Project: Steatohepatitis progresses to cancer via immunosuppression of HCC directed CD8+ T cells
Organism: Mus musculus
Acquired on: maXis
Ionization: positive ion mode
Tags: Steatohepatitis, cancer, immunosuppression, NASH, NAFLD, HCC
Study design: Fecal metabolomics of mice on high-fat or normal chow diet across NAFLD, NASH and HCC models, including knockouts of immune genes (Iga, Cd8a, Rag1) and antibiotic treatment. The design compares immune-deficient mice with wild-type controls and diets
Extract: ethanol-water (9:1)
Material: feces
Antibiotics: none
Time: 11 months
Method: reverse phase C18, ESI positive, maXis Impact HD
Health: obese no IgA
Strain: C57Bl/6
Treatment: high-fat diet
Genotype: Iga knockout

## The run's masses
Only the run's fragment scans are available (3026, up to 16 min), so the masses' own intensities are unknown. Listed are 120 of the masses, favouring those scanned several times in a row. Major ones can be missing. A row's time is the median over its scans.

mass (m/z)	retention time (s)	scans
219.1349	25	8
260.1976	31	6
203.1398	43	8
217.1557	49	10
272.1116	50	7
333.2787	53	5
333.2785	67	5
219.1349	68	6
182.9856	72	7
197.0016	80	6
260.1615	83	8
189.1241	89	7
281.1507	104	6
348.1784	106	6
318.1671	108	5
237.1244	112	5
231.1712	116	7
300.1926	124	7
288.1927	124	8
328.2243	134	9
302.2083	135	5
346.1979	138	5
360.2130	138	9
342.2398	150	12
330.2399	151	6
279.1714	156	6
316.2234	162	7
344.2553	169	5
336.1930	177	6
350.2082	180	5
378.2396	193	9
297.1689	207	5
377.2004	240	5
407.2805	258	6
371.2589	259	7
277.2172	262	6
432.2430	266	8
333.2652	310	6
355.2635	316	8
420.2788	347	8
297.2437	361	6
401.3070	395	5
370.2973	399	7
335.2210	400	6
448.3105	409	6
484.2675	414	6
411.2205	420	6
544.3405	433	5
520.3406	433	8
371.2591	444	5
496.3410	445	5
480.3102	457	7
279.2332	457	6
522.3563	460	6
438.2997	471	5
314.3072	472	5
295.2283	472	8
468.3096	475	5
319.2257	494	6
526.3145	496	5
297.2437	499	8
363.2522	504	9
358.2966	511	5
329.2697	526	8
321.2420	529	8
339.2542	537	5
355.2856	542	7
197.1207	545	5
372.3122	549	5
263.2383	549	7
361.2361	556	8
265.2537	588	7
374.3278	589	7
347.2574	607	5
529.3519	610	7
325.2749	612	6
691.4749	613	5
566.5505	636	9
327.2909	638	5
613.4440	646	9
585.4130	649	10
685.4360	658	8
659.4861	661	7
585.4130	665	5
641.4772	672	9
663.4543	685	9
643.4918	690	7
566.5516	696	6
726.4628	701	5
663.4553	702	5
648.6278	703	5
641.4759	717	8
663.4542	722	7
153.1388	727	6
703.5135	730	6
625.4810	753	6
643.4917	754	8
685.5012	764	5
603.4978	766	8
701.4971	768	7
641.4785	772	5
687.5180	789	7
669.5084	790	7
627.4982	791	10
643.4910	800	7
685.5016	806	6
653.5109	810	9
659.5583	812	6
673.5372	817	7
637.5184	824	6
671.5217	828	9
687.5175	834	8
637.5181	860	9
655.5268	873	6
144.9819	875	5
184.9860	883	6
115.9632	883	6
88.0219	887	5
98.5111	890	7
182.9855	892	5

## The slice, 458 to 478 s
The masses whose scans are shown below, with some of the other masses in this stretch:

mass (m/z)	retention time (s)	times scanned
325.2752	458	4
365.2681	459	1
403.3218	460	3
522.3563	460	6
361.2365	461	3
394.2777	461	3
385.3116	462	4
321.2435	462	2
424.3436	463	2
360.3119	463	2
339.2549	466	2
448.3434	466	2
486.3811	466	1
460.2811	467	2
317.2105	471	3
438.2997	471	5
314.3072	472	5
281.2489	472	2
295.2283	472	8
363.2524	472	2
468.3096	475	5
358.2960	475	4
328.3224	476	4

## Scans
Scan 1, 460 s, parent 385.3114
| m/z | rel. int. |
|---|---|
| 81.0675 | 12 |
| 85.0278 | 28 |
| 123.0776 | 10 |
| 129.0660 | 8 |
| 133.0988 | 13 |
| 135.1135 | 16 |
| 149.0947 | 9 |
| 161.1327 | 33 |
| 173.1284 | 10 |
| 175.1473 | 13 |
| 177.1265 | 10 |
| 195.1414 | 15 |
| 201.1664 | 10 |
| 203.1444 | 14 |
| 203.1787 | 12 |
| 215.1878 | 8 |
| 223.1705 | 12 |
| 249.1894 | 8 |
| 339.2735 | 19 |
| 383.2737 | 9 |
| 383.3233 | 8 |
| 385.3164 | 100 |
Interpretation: Fragments with one fitting formula: 161.1327 C12H17+, 85.0278 C4H5O2+.

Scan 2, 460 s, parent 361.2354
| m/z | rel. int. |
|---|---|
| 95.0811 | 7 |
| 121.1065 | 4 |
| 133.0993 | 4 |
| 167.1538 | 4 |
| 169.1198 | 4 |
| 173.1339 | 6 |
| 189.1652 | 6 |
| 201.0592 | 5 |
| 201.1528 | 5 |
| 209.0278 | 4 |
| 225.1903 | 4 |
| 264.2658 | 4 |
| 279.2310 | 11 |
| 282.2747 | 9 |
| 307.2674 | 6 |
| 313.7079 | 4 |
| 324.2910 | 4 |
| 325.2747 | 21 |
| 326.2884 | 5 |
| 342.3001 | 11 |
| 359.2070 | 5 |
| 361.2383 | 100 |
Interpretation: Fragments with one fitting formula: 167.1538 C10H19N2+.

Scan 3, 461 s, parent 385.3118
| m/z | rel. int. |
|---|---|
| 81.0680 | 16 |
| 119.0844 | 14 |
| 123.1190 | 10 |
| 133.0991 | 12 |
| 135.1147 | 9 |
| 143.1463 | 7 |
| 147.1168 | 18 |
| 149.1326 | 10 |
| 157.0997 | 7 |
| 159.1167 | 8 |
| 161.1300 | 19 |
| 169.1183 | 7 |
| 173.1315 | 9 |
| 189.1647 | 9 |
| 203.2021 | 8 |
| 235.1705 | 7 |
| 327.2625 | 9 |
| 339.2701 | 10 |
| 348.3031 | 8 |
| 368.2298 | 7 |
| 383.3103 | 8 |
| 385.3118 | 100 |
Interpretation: Tentative composition C26H41O2+.

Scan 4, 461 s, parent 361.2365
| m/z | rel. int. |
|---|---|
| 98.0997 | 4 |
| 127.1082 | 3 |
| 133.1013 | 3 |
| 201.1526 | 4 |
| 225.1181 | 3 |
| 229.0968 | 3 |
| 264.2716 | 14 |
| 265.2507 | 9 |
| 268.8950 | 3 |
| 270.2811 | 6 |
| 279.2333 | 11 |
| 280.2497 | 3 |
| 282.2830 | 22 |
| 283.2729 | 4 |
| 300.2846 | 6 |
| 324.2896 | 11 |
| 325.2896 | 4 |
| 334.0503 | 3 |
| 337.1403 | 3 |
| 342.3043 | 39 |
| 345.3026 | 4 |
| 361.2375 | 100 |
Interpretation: Tentative composition C20H34NaO4+. This ion alone may not settle the call.

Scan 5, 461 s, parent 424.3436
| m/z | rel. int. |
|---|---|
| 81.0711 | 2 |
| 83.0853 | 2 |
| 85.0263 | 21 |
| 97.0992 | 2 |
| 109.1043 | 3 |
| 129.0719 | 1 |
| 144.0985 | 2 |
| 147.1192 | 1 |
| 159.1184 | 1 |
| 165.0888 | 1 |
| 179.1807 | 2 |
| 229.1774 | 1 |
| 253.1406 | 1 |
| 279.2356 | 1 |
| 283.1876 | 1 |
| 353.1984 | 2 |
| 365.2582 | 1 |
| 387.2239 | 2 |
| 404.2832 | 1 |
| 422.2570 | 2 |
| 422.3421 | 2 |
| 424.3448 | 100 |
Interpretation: Composition C25H46NO4+; not identified further.

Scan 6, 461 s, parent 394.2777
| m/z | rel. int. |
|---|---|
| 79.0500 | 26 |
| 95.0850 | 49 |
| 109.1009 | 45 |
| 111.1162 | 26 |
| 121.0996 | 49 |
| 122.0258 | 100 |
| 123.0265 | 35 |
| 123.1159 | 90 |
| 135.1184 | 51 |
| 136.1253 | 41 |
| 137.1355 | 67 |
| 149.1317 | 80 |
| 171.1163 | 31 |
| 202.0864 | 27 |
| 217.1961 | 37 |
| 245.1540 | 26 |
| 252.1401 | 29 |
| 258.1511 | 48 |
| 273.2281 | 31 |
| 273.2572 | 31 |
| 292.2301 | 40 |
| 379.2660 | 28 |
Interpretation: Tentative composition C23H40NO2S+.

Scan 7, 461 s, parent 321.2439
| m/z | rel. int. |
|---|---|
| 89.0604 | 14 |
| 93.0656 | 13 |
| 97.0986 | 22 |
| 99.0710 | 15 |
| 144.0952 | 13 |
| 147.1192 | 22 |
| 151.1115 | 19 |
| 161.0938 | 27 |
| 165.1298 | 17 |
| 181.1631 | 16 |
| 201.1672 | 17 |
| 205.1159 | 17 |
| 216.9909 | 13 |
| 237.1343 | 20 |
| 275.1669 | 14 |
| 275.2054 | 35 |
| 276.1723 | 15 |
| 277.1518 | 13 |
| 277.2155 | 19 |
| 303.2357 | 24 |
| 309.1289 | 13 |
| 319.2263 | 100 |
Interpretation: C20H33O3+; most likely C20H32O3 as [M+H]+. No structure assigned. Much of the strong signal is not assigned to this ion.

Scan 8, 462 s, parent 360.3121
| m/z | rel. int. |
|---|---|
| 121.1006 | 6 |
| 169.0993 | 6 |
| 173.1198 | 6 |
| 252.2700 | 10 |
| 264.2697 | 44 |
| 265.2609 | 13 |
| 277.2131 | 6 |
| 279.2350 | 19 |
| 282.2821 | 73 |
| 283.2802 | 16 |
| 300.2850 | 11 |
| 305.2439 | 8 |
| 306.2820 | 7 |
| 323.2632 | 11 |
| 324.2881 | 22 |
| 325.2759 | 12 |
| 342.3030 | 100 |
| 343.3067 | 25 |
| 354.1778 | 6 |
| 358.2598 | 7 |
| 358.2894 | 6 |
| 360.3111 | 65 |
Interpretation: Composition C20H42NO4+; not identified further. This scan alone may not settle the call.

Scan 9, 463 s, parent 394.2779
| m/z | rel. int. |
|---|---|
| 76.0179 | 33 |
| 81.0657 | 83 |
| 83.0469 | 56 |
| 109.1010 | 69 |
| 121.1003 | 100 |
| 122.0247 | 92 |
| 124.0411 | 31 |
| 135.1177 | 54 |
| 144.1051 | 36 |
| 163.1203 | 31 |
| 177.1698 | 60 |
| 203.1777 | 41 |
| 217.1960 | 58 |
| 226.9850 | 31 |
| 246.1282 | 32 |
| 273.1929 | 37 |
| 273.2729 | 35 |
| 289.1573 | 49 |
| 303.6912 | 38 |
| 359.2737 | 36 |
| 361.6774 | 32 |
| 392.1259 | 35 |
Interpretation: Tentative composition C23H40NO2S+.

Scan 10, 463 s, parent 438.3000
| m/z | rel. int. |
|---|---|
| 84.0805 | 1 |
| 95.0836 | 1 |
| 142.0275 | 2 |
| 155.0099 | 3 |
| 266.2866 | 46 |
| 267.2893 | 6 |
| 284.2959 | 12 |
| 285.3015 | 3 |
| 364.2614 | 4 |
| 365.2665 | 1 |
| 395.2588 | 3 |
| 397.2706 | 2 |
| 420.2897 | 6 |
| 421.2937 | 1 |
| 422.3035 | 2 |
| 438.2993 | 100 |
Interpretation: Composition C21H45NO6P+; not identified further.

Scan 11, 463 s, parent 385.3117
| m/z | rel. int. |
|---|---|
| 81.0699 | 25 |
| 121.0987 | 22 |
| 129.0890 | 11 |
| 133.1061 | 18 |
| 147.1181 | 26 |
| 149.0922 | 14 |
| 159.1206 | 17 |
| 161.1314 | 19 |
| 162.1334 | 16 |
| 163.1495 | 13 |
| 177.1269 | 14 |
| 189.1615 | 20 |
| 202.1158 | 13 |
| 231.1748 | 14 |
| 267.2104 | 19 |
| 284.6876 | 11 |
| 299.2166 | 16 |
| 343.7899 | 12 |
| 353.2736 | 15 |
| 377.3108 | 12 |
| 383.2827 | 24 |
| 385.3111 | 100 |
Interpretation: Tentative composition C26H41O2+.

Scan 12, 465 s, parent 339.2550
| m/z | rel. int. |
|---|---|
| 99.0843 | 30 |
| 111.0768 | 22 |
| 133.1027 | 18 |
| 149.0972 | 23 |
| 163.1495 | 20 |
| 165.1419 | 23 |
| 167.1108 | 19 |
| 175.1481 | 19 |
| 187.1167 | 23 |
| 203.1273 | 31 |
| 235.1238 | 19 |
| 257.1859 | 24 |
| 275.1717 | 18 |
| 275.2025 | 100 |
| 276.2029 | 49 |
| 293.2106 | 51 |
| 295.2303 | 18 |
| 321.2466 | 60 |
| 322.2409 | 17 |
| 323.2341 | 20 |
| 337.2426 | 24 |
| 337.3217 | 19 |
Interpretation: Tentative composition C20H35O4+. Much of the strong signal is not assigned to this ion.

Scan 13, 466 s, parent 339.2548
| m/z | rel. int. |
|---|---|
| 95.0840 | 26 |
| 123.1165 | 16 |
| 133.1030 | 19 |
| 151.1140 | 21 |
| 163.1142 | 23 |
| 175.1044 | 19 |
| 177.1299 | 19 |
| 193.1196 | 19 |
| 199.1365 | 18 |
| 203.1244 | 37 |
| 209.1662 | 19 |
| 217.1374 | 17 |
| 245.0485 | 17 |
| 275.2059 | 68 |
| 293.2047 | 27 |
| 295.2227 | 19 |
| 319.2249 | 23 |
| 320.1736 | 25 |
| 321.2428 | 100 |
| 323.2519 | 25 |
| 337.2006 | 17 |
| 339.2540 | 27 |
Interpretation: Tentative composition C20H35O4+. Much of the strong signal is not assigned to this ion.

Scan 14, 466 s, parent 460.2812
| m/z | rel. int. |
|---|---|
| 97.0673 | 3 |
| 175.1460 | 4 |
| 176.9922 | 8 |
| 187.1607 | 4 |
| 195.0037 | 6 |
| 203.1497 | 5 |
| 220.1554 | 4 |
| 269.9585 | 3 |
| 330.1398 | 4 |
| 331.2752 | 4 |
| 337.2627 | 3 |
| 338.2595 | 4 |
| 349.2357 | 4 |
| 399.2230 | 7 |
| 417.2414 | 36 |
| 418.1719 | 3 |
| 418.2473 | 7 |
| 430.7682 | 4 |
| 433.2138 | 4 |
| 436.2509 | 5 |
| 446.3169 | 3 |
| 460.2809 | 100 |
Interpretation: Tentative composition C21H44NNaO6P+.

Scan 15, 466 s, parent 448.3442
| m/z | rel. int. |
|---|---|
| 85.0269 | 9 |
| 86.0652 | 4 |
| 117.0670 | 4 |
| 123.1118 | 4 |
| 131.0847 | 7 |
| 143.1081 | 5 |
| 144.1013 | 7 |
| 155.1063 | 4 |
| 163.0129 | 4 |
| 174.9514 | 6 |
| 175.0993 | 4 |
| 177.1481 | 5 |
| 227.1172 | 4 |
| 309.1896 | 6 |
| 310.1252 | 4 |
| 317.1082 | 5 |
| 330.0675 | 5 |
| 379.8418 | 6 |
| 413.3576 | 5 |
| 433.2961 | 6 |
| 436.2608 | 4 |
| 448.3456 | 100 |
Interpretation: Tentative composition C27H46NO4+.

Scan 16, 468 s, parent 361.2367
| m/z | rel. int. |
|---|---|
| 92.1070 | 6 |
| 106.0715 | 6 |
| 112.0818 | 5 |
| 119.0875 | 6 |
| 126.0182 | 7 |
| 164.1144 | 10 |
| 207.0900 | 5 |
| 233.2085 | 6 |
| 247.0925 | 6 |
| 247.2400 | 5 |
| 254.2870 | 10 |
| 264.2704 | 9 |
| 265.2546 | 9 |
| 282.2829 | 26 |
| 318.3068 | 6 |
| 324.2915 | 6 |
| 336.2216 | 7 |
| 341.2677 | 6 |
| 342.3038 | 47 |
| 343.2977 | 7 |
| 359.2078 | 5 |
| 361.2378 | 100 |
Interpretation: Tentative composition C20H34NaO4+. This ion alone may not settle the call.

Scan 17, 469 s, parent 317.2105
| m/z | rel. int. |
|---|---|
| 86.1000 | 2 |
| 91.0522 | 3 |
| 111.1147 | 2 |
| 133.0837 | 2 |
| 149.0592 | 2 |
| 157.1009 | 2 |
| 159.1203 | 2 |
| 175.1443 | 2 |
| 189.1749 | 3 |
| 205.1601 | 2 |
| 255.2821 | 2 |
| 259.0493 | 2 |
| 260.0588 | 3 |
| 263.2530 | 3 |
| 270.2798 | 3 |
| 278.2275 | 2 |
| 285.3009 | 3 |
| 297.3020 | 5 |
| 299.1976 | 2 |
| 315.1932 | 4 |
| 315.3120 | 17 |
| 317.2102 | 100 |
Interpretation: Tentative composition C20H29O3+. This scan alone may not settle the call.

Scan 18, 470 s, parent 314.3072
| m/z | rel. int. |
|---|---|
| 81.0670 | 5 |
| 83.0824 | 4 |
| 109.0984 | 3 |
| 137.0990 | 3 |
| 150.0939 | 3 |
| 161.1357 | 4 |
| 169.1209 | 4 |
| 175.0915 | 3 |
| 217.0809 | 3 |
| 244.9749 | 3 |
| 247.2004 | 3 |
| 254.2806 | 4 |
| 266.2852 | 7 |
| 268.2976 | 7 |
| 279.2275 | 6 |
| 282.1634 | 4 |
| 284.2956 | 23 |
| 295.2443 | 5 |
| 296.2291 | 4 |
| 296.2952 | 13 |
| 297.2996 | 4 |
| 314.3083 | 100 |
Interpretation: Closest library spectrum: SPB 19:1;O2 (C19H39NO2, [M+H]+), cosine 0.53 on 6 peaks; too weak to name it. Ranked ion formulas (unconfirmed): C19H40NO2+ 0.41. Mass differences fit H2O to 296.2952, CH2O to 284.2956.

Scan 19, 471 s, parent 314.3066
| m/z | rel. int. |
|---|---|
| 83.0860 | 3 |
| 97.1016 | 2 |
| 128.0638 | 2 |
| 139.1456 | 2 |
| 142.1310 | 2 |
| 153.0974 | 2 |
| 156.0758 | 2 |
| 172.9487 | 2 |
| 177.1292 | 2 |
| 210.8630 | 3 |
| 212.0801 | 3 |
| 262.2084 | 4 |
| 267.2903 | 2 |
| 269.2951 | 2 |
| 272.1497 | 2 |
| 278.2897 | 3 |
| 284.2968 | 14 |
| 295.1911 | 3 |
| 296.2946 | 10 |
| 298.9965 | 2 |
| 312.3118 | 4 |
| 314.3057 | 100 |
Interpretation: Composition C19H40NO2+; not identified further.

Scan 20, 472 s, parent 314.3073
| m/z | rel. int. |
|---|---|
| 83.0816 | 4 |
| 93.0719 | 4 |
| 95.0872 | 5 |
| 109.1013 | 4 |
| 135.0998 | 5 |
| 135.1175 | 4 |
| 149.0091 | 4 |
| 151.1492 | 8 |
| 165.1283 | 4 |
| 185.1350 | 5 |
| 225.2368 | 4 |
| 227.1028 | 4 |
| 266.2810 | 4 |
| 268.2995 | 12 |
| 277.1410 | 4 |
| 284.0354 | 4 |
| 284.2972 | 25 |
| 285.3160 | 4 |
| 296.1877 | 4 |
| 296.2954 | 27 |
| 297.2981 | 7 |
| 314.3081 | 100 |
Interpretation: Mass differences fit H2O to 296.2954, CH2O to 284.2972. Fragments with one fitting formula: 109.1013 C8H13+.

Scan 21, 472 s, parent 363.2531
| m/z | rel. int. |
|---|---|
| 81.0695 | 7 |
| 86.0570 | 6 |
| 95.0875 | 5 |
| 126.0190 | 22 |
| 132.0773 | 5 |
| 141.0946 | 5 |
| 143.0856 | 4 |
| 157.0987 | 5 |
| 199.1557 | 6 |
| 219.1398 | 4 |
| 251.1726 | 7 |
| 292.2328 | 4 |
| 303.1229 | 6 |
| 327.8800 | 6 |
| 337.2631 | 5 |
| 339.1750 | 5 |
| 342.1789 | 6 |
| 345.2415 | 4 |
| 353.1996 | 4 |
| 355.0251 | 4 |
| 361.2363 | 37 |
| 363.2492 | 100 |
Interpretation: Mass differences fit H2O to 345.2415. Fragments with one fitting formula: 143.0856 C11H11+, 126.0190 C5H4NO3+, 81.0695 C6H9+.

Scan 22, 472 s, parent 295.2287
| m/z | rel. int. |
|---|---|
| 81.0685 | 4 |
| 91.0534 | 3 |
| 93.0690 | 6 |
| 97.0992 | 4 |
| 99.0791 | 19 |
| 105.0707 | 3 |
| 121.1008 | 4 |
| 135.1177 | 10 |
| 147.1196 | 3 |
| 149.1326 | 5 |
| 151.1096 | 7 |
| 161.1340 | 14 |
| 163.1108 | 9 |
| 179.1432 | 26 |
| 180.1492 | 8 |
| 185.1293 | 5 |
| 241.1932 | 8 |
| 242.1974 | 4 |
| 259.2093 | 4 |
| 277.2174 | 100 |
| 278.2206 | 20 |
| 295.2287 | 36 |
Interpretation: Composition C18H31O3+; not identified further. This scan alone may not settle the call.
Peaks: 295.2287 C18H31O3+ (precursor) | 277.2174 C18H29O2+ loss of H2O | 179.1432 C12H19O+ | 163.1108 C11H15O+ | 149.1326 C11H17+ | 135.1177 C10H15+ | 121.1008 C9H13+ | 93.0690 C7H9+

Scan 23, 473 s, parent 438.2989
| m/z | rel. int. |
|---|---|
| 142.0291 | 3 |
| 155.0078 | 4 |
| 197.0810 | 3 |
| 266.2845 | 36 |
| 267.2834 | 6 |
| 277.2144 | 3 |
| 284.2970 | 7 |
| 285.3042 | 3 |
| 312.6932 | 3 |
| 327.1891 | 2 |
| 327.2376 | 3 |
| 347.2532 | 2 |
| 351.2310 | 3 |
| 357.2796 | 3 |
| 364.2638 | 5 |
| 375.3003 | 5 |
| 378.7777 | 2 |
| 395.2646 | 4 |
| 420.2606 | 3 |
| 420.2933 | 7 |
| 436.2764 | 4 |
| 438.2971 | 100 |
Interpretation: Tentatively the lipid LPE O-16:1 (C21H44NO6P, [M+H]+).

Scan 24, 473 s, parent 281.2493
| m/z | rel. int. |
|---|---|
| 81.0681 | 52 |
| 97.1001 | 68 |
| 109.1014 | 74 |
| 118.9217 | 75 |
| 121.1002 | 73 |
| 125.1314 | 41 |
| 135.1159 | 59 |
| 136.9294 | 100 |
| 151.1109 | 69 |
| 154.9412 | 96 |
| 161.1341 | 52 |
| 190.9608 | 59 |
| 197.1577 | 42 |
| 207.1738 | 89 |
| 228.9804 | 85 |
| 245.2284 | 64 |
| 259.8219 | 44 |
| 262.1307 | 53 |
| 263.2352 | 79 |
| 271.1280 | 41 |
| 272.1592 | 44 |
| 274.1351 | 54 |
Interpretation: Tentative composition C18H33O2+. Much of the strong signal is not assigned to this ion.

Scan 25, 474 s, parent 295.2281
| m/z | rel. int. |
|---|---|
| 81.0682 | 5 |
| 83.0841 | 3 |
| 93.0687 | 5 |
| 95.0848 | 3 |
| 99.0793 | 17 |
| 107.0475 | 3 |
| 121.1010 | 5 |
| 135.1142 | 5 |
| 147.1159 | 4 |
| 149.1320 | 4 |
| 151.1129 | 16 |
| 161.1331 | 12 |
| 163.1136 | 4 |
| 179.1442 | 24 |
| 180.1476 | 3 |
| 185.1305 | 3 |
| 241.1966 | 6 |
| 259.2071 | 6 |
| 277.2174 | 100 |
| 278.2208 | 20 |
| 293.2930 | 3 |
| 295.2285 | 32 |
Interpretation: Tentatively the lipid FA 18:3;O (C18H30O3, [M+H]+).
Peaks: 295.2285 C18H31O3+ (precursor) | 277.2174 C18H29O2+ loss of H2O | 259.2071 C18H27O+ loss of 2 H2O | 241.1966 C18H25+ loss of 3 H2O | 179.1442 C12H19O+ | 161.1331 C12H17+ | 149.1320 C11H17+ | 147.1159 C11H15+ | 121.1010 C9H13+

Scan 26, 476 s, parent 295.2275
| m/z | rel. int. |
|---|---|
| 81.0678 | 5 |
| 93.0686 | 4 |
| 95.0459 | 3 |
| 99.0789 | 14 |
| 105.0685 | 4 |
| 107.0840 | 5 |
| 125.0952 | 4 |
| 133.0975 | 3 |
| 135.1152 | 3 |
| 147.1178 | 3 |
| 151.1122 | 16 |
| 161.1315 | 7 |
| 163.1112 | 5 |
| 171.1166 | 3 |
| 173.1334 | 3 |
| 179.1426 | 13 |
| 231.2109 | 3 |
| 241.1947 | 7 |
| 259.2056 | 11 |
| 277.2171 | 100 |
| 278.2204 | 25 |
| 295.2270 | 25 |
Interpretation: [M+H]+ of C18H30O3. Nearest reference: FA 18:3;O; the fit is partial. Belongs to fatty acid.
Peaks: 295.2270 C18H31O3+ (precursor) | 277.2171 C18H29O2+ loss of H2O | 259.2056 C18H27O+ loss of 2 H2O | 241.1947 C18H25+ loss of 3 H2O | 179.1426 C12H19O+ | 163.1112 C11H15O+ | 161.1315 C12H17+ | 151.1122 C10H15O+ | 147.1178 C11H15+

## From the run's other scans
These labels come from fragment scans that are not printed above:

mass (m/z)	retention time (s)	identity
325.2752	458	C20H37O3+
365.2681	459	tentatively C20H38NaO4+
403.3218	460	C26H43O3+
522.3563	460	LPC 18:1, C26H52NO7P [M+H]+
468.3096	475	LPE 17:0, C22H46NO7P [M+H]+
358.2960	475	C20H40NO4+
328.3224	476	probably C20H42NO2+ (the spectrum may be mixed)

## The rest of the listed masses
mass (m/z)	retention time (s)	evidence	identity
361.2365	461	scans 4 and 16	tentatively C20H34NaO4+
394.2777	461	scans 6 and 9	tentatively C23H40NO2S+
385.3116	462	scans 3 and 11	tentatively C26H41O2+
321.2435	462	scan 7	probably C20H32O3 [M+H]+ (the spectrum may be mixed)
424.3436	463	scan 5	probably C25H46NO4+
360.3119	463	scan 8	probably C20H42NO4+
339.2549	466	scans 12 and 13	tentatively C20H35O4+ (the spectrum may be mixed)
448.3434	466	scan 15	tentatively C27H46NO4+
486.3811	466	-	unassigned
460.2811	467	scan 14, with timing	probably [M+Na]+ of the molecule that gives 438.2997 (tentatively LPE O-16:1)
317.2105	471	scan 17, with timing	tentatively C20H29O3+, though it may just be [M+Na]+ of the molecule that gives 295.2283 (tentatively FA 18:3;O)
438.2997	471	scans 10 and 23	tentatively LPE O-16:1, C21H44NO6P [M+H]+
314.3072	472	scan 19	probably C19H40NO2+
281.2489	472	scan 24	tentatively C18H33O2+ (the spectrum may be mixed)
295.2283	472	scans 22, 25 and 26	tentatively FA 18:3;O, C18H30O3 [M+H]+
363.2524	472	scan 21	unassigned

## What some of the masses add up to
- At 471 s, 2 masses probably come from one molecule, tentatively LPE O-16:1 (C21H44NO6P): 438.2997 [M+H]+ and 460.2811 [M+Na]+.